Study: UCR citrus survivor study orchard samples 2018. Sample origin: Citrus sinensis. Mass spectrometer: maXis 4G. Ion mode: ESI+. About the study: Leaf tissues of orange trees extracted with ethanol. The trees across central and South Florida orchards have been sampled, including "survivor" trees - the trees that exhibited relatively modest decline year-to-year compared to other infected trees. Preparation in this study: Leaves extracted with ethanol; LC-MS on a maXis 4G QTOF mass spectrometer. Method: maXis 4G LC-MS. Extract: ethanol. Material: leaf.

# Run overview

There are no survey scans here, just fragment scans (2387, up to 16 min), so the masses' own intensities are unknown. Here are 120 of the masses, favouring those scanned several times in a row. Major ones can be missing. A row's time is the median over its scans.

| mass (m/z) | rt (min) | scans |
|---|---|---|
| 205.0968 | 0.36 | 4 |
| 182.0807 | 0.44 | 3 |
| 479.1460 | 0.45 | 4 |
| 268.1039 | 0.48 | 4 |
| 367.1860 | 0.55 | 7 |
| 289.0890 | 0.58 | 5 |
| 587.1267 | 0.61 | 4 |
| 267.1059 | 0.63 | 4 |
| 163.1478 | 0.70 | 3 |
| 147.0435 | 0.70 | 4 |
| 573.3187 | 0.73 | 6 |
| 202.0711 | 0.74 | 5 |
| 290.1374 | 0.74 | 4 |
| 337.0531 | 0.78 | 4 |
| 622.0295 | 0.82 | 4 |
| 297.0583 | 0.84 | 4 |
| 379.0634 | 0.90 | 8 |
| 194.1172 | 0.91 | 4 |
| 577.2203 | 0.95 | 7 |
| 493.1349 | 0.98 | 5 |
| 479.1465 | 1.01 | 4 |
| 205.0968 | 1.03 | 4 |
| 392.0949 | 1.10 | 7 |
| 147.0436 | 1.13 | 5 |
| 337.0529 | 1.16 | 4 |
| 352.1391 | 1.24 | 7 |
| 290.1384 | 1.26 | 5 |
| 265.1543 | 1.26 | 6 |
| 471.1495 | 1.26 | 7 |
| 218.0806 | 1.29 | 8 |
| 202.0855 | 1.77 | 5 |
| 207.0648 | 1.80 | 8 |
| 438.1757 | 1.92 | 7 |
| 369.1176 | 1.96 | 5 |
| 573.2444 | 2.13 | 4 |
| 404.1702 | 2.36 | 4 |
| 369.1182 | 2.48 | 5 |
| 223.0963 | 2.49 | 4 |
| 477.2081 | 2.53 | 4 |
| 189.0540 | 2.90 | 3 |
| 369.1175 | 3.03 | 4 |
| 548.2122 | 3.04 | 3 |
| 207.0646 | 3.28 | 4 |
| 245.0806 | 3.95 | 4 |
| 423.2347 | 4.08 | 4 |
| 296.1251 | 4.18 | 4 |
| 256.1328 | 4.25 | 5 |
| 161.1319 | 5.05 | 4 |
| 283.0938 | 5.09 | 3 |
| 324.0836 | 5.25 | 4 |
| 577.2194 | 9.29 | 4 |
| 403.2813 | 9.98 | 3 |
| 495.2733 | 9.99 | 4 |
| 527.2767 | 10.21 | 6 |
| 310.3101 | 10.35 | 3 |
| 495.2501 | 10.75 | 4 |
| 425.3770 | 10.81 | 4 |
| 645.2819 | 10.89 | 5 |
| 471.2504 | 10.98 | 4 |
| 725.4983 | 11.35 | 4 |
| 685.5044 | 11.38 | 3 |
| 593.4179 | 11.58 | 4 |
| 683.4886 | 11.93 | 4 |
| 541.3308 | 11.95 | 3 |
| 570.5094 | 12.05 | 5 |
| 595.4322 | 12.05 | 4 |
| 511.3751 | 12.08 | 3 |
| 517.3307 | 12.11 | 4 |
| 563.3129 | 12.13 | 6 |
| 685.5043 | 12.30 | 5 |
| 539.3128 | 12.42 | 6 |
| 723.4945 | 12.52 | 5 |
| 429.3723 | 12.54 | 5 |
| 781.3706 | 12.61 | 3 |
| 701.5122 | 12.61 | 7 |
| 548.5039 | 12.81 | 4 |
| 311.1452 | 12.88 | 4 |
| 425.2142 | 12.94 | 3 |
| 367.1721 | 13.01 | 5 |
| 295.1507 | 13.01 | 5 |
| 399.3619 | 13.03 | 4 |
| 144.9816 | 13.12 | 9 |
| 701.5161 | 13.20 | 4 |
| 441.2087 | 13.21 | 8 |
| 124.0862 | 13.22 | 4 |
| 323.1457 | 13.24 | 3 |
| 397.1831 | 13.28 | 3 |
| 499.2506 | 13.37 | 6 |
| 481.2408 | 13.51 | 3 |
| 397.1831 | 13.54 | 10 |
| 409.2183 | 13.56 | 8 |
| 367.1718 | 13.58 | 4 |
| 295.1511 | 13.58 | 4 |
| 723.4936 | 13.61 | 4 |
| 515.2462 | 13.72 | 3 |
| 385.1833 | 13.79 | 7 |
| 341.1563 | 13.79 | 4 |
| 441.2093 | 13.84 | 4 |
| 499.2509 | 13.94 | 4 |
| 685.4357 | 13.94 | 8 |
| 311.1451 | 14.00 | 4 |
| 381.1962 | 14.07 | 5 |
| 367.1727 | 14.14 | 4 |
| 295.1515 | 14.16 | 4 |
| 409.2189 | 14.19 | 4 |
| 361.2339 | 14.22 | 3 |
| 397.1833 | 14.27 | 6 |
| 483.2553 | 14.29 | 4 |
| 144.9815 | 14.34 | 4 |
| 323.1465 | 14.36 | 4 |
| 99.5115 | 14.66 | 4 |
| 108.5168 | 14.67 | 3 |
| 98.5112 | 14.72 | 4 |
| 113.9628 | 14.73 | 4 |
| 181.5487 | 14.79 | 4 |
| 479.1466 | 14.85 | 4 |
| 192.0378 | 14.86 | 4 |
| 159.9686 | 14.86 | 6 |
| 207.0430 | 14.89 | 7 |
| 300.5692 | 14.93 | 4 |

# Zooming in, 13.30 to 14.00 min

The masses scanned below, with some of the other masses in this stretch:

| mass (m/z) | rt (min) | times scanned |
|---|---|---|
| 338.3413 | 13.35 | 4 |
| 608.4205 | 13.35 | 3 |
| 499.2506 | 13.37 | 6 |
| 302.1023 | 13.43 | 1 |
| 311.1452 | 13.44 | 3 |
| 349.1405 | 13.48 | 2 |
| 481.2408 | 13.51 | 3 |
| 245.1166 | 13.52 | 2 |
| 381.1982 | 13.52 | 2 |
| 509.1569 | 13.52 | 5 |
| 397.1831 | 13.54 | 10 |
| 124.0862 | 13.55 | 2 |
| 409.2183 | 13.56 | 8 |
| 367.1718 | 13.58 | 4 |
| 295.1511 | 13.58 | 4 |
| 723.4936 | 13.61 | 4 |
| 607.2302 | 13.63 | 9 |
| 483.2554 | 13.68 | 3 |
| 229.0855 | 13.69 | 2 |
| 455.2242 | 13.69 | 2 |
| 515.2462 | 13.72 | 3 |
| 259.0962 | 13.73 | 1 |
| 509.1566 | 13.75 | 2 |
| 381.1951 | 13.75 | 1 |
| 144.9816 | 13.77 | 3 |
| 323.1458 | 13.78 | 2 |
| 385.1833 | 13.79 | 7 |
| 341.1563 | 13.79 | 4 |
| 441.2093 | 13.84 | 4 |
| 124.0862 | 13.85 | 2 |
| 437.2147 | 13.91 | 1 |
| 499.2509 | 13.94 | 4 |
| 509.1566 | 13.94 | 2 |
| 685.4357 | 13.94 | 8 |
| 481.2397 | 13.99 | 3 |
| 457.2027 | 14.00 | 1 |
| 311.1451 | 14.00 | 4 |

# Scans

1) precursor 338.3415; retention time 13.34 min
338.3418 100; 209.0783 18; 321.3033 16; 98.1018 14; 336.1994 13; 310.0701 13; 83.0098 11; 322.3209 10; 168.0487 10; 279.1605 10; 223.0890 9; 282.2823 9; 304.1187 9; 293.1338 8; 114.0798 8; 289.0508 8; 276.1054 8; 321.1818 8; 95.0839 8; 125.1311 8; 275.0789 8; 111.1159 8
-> Ion formula C22H44NO+; adduct and structure open. A better scan would help confirm this.

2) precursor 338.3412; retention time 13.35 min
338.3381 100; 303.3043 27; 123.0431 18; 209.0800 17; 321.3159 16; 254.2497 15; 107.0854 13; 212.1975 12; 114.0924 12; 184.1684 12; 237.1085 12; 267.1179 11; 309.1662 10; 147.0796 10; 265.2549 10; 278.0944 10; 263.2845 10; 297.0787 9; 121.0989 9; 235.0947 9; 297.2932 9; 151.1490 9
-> Tentative composition C22H44NO+.

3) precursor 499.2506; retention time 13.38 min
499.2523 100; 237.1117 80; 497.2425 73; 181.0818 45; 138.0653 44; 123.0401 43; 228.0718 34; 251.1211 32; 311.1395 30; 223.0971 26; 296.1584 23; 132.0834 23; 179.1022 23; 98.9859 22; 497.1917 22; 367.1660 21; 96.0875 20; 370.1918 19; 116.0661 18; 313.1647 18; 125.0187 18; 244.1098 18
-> Fragments with one fitting formula: 138.0653 C6H8N3O+.

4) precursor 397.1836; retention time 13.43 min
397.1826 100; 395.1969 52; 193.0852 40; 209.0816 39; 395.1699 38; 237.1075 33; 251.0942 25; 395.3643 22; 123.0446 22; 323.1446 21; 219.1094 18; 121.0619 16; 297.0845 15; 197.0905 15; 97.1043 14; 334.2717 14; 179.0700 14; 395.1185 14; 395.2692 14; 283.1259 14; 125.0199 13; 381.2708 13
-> Tentative composition C18H30NaO8+. A better scan would help confirm this.

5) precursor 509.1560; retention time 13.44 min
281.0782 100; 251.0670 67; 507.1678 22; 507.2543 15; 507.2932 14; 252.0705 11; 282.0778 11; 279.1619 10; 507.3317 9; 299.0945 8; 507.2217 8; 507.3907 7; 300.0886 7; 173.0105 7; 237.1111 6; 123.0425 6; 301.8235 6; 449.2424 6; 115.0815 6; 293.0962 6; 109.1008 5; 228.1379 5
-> Fragments with one fitting formula: 109.1008 C8H13+.

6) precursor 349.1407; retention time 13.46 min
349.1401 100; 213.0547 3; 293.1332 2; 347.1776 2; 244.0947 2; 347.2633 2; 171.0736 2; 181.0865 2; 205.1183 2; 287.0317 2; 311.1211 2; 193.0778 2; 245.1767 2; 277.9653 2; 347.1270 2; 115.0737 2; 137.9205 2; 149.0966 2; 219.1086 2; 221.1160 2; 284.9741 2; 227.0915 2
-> Ion formula C20H22NaO4+; adduct and structure open. This ion alone may not settle the call.

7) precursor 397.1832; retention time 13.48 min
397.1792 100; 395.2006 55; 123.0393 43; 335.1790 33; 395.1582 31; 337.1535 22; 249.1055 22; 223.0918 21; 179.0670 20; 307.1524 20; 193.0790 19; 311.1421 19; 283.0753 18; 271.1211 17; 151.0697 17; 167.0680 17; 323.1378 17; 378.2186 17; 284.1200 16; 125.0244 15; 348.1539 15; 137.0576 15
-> Tentative composition C18H30NaO8+. A better scan would help confirm this. Some main peaks are unassigned, so the spectrum may be mixed.

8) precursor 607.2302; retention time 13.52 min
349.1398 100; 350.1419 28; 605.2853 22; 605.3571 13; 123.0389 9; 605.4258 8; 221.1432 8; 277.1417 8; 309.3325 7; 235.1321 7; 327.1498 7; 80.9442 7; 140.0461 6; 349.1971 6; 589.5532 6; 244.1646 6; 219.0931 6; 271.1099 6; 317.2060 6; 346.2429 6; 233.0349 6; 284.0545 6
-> Formula candidates: C29H39N2O10S+ 0.18.

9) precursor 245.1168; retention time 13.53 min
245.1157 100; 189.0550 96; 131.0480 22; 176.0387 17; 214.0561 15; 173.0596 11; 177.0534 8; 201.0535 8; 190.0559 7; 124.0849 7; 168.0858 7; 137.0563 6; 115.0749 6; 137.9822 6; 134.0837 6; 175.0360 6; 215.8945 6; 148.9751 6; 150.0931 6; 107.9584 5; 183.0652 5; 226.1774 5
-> Ion formula C15H17O3+; adduct and structure open.

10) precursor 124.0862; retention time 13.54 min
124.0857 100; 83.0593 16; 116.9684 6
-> Tentative composition C6H10N3+. A better scan would help confirm this.
Peak formulas, by exact mass:
  83.0593 = C4H7N2+ (loss of C2H3N)
  124.0857 = C6H10N3+ precursor

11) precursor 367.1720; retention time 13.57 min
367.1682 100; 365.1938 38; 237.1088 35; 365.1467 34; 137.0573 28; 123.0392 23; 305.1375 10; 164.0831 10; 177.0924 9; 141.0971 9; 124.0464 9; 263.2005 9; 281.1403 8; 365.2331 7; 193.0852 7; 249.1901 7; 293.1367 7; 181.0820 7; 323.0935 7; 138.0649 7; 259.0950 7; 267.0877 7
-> Fragments with one fitting formula: 138.0649 C6H8N3O+.

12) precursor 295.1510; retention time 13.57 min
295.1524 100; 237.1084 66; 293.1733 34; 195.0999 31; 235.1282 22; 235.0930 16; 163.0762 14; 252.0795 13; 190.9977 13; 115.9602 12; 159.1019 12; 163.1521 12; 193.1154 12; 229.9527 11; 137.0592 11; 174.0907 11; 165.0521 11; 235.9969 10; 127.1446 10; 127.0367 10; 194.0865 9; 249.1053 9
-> Losses from the precursor: C2H4O2 to 235.1282.

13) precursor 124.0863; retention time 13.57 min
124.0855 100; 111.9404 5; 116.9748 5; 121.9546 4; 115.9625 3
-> Tentative composition C6H10N3+. A better scan would help confirm this.

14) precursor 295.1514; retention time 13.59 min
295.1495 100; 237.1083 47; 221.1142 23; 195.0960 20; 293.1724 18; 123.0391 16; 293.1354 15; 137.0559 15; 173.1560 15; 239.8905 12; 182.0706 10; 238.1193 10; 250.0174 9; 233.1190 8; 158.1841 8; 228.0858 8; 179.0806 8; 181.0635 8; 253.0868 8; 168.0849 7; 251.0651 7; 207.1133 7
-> Tentative composition C14H24NaO5+. A better scan would help confirm this.

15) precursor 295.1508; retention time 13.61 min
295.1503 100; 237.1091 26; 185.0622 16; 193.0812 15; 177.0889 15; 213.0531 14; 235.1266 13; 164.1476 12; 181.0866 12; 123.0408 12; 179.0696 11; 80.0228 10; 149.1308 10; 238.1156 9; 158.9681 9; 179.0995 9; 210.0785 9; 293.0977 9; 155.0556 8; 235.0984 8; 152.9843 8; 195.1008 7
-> Tentative composition C14H24NaO5+. A better scan would help confirm this.

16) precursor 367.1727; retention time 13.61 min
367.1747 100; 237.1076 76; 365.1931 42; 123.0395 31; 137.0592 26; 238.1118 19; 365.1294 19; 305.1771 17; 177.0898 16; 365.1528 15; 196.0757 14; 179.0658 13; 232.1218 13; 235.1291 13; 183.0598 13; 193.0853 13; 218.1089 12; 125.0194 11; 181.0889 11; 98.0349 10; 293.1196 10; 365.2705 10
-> Losses from the precursor: C5H8O4 to 235.1291. Fragments with one fitting formula: 137.0592 C8H9O2+.

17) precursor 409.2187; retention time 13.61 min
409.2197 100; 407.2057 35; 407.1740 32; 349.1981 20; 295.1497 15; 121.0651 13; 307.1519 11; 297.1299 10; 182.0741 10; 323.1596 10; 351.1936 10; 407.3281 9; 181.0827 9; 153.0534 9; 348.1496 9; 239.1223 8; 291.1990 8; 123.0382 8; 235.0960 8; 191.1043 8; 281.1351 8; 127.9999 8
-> Fragments with one fitting formula: 153.0534 C8H9O3+.

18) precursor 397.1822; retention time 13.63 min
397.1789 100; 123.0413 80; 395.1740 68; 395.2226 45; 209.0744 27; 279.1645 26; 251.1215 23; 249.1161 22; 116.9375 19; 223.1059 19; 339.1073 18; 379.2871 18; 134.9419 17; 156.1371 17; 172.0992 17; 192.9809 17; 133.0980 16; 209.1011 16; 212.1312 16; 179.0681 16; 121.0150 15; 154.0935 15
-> Tentative composition C18H30NaO8+. A better scan would help confirm this. Some main peaks are unassigned, so the spectrum may be mixed.

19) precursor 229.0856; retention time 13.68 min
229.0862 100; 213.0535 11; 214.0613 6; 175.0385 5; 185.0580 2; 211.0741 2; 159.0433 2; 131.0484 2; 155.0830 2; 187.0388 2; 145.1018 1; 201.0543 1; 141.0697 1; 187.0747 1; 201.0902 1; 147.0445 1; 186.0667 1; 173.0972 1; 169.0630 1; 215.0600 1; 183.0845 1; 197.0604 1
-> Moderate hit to Xanthyletin, CC1(C)C=Cc2cc3ccc(=O)oc3cc2O1; C14H12O3 as [M+H]+. The formula is firmer than the structure.
Peak formulas, by exact mass:
  131.0484 = C9H7O+ (loss of C5H6O2)
  159.0433 = C10H7O2+ (loss of C4H6O)
  175.0385 = C10H7O3+ (loss of C4H6)
  185.0580 = C12H9O2+ (loss of C2H4O)
  187.0747 = C12H11O2+ (loss of C2H2O)
  201.0902 = C13H13O2+ (loss of CO)
  211.0741 = C14H11O2+ (loss of H2O)
  213.0535 = C13H9O3+ (loss of CH4)
  214.0613 = C13H10O3+•
  229.0862 = C14H13O3+ precursor

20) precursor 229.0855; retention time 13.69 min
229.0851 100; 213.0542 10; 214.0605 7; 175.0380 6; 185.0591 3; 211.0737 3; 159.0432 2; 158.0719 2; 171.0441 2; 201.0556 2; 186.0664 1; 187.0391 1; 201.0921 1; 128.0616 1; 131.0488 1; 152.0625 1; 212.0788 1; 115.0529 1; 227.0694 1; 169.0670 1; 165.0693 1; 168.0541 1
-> Ion formula C14H13O3+; adduct and structure open.
Peak formulas, by exact mass:
  115.0529 = C9H7+ (loss of C5H6O3)
  128.0616 = C10H8+•
  131.0488 = C9H7O+ (loss of C5H6O2)
  158.0719 = C11H10O+•
  159.0432 = C10H7O2+ (loss of C4H6O)
  165.0693 = C13H9+ (loss of CH2O2 + H2O)
  171.0441 = C11H7O2+ (loss of C3H6O)
  175.0380 = C10H7O3+ (loss of C4H6)
  185.0591 = C12H9O2+ (loss of C2H4O)
  186.0664 = C12H10O2+•
  211.0737 = C14H11O2+ (loss of H2O)
  213.0542 = C13H9O3+ (loss of CH4)
  214.0605 = C13H10O3+•
  229.0851 = C14H13O3+ precursor

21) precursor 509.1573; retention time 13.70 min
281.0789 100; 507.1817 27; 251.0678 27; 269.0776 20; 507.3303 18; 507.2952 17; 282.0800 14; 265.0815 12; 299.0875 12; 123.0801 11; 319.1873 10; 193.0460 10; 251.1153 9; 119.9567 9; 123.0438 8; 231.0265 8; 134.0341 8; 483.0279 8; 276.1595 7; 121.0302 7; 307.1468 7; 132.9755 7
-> Fragments with one fitting formula: 123.0801 C8H11O+, 123.0438 C7H7O2+.

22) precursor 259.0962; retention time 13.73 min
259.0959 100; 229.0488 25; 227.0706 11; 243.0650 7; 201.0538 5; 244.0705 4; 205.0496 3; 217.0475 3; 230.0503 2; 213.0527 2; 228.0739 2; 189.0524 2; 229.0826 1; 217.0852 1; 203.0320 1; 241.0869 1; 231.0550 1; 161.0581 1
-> Ion C15H15O4+, likely [M+H]+ of C15H14O4; structure open. Likely class: Coumarins and derivatives.
Peak formulas, by exact mass:
  201.0538 = C12H9O3+ (loss of C3H6O)
  203.0320 = C11H7O4+ (loss of C4H8)
  213.0527 = C13H9O3+ (loss of C2H6O)
  217.0475 = C12H9O4+ (loss of C3H6)
  217.0852 = C13H13O3+ (loss of C2H2O)
  229.0488 = C13H9O4+ (loss of C2H6)
  259.0959 = C15H15O4+ precursor
Chance of each structure for C15H14O4 [M+H]+:
  Xanthoxyletin, COc1c2c(cc3oc(=O)ccc13)OC(C)(C)C=C2: 0.24
  5-Methoxyseselin, COc1cc2c(c3oc(=O)ccc13)C=CC(C)(C)O2: 0.07
  none of these: 0.69

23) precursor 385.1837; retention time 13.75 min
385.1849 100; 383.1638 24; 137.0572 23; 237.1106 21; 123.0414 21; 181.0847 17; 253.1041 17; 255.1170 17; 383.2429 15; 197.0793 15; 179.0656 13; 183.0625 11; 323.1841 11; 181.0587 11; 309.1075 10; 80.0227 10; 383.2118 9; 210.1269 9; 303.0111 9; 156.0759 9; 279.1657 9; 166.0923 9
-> Tentative composition C19H29O8+. A better scan would help confirm this.

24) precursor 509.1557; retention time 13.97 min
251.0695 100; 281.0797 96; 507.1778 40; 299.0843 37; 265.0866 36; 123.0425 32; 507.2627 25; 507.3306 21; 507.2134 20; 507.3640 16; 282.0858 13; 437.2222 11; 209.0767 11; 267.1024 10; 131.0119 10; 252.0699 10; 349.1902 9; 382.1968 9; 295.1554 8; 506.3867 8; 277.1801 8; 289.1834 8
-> Tentative composition C29H26NaO7+.
Peak formulas, by exact mass:
  123.0425 = C7H7O2+
  209.0767 = C9H14NaO4+
  251.0695 = C16H11O3+
  281.0797 = C17H13O4+

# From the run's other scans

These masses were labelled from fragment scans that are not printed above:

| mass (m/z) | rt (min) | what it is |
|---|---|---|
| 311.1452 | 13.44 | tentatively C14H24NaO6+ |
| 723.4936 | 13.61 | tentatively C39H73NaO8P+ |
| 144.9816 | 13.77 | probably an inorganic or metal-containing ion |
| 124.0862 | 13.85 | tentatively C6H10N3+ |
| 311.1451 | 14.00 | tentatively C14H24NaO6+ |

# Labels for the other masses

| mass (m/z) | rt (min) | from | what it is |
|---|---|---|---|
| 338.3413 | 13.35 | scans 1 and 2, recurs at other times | probably C22H44NO+ (perhaps background, or a peak's tail) |
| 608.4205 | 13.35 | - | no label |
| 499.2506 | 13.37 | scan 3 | no label |
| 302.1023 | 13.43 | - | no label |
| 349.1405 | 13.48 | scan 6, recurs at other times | probably C20H22NaO4+ (perhaps background, or a peak's tail) |
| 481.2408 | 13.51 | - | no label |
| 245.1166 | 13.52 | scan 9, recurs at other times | probably C15H17O3+ (perhaps background, or a peak's tail) |
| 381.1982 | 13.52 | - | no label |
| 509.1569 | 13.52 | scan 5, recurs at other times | no label (perhaps background, or a peak's tail) |
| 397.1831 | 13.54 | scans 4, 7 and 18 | tentatively C18H30NaO8+ |
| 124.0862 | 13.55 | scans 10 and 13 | tentatively C6H10N3+ |
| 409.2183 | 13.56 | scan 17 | no label |
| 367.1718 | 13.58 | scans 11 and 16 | no label |
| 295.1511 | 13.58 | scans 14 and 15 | tentatively C14H24NaO5+ |
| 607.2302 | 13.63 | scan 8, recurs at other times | no label (perhaps background, or a peak's tail) |
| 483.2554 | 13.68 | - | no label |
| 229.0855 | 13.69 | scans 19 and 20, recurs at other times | tentatively Xanthyletin or an isomer, C14H12O3 [M+H]+ (perhaps background, or a peak's tail) |
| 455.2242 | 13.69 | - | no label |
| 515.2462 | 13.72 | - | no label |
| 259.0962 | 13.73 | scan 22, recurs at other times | probably C15H14O4 [M+H]+ (perhaps background, or a peak's tail) |
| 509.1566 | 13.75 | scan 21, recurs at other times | no label (perhaps background, or a peak's tail) |
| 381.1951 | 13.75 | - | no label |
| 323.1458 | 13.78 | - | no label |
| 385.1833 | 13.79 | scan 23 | tentatively C19H29O8+ |
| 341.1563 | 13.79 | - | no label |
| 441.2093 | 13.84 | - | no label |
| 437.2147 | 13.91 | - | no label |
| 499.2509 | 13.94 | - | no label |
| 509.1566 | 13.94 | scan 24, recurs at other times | tentatively C29H26NaO7+ (perhaps background, or a peak's tail) |
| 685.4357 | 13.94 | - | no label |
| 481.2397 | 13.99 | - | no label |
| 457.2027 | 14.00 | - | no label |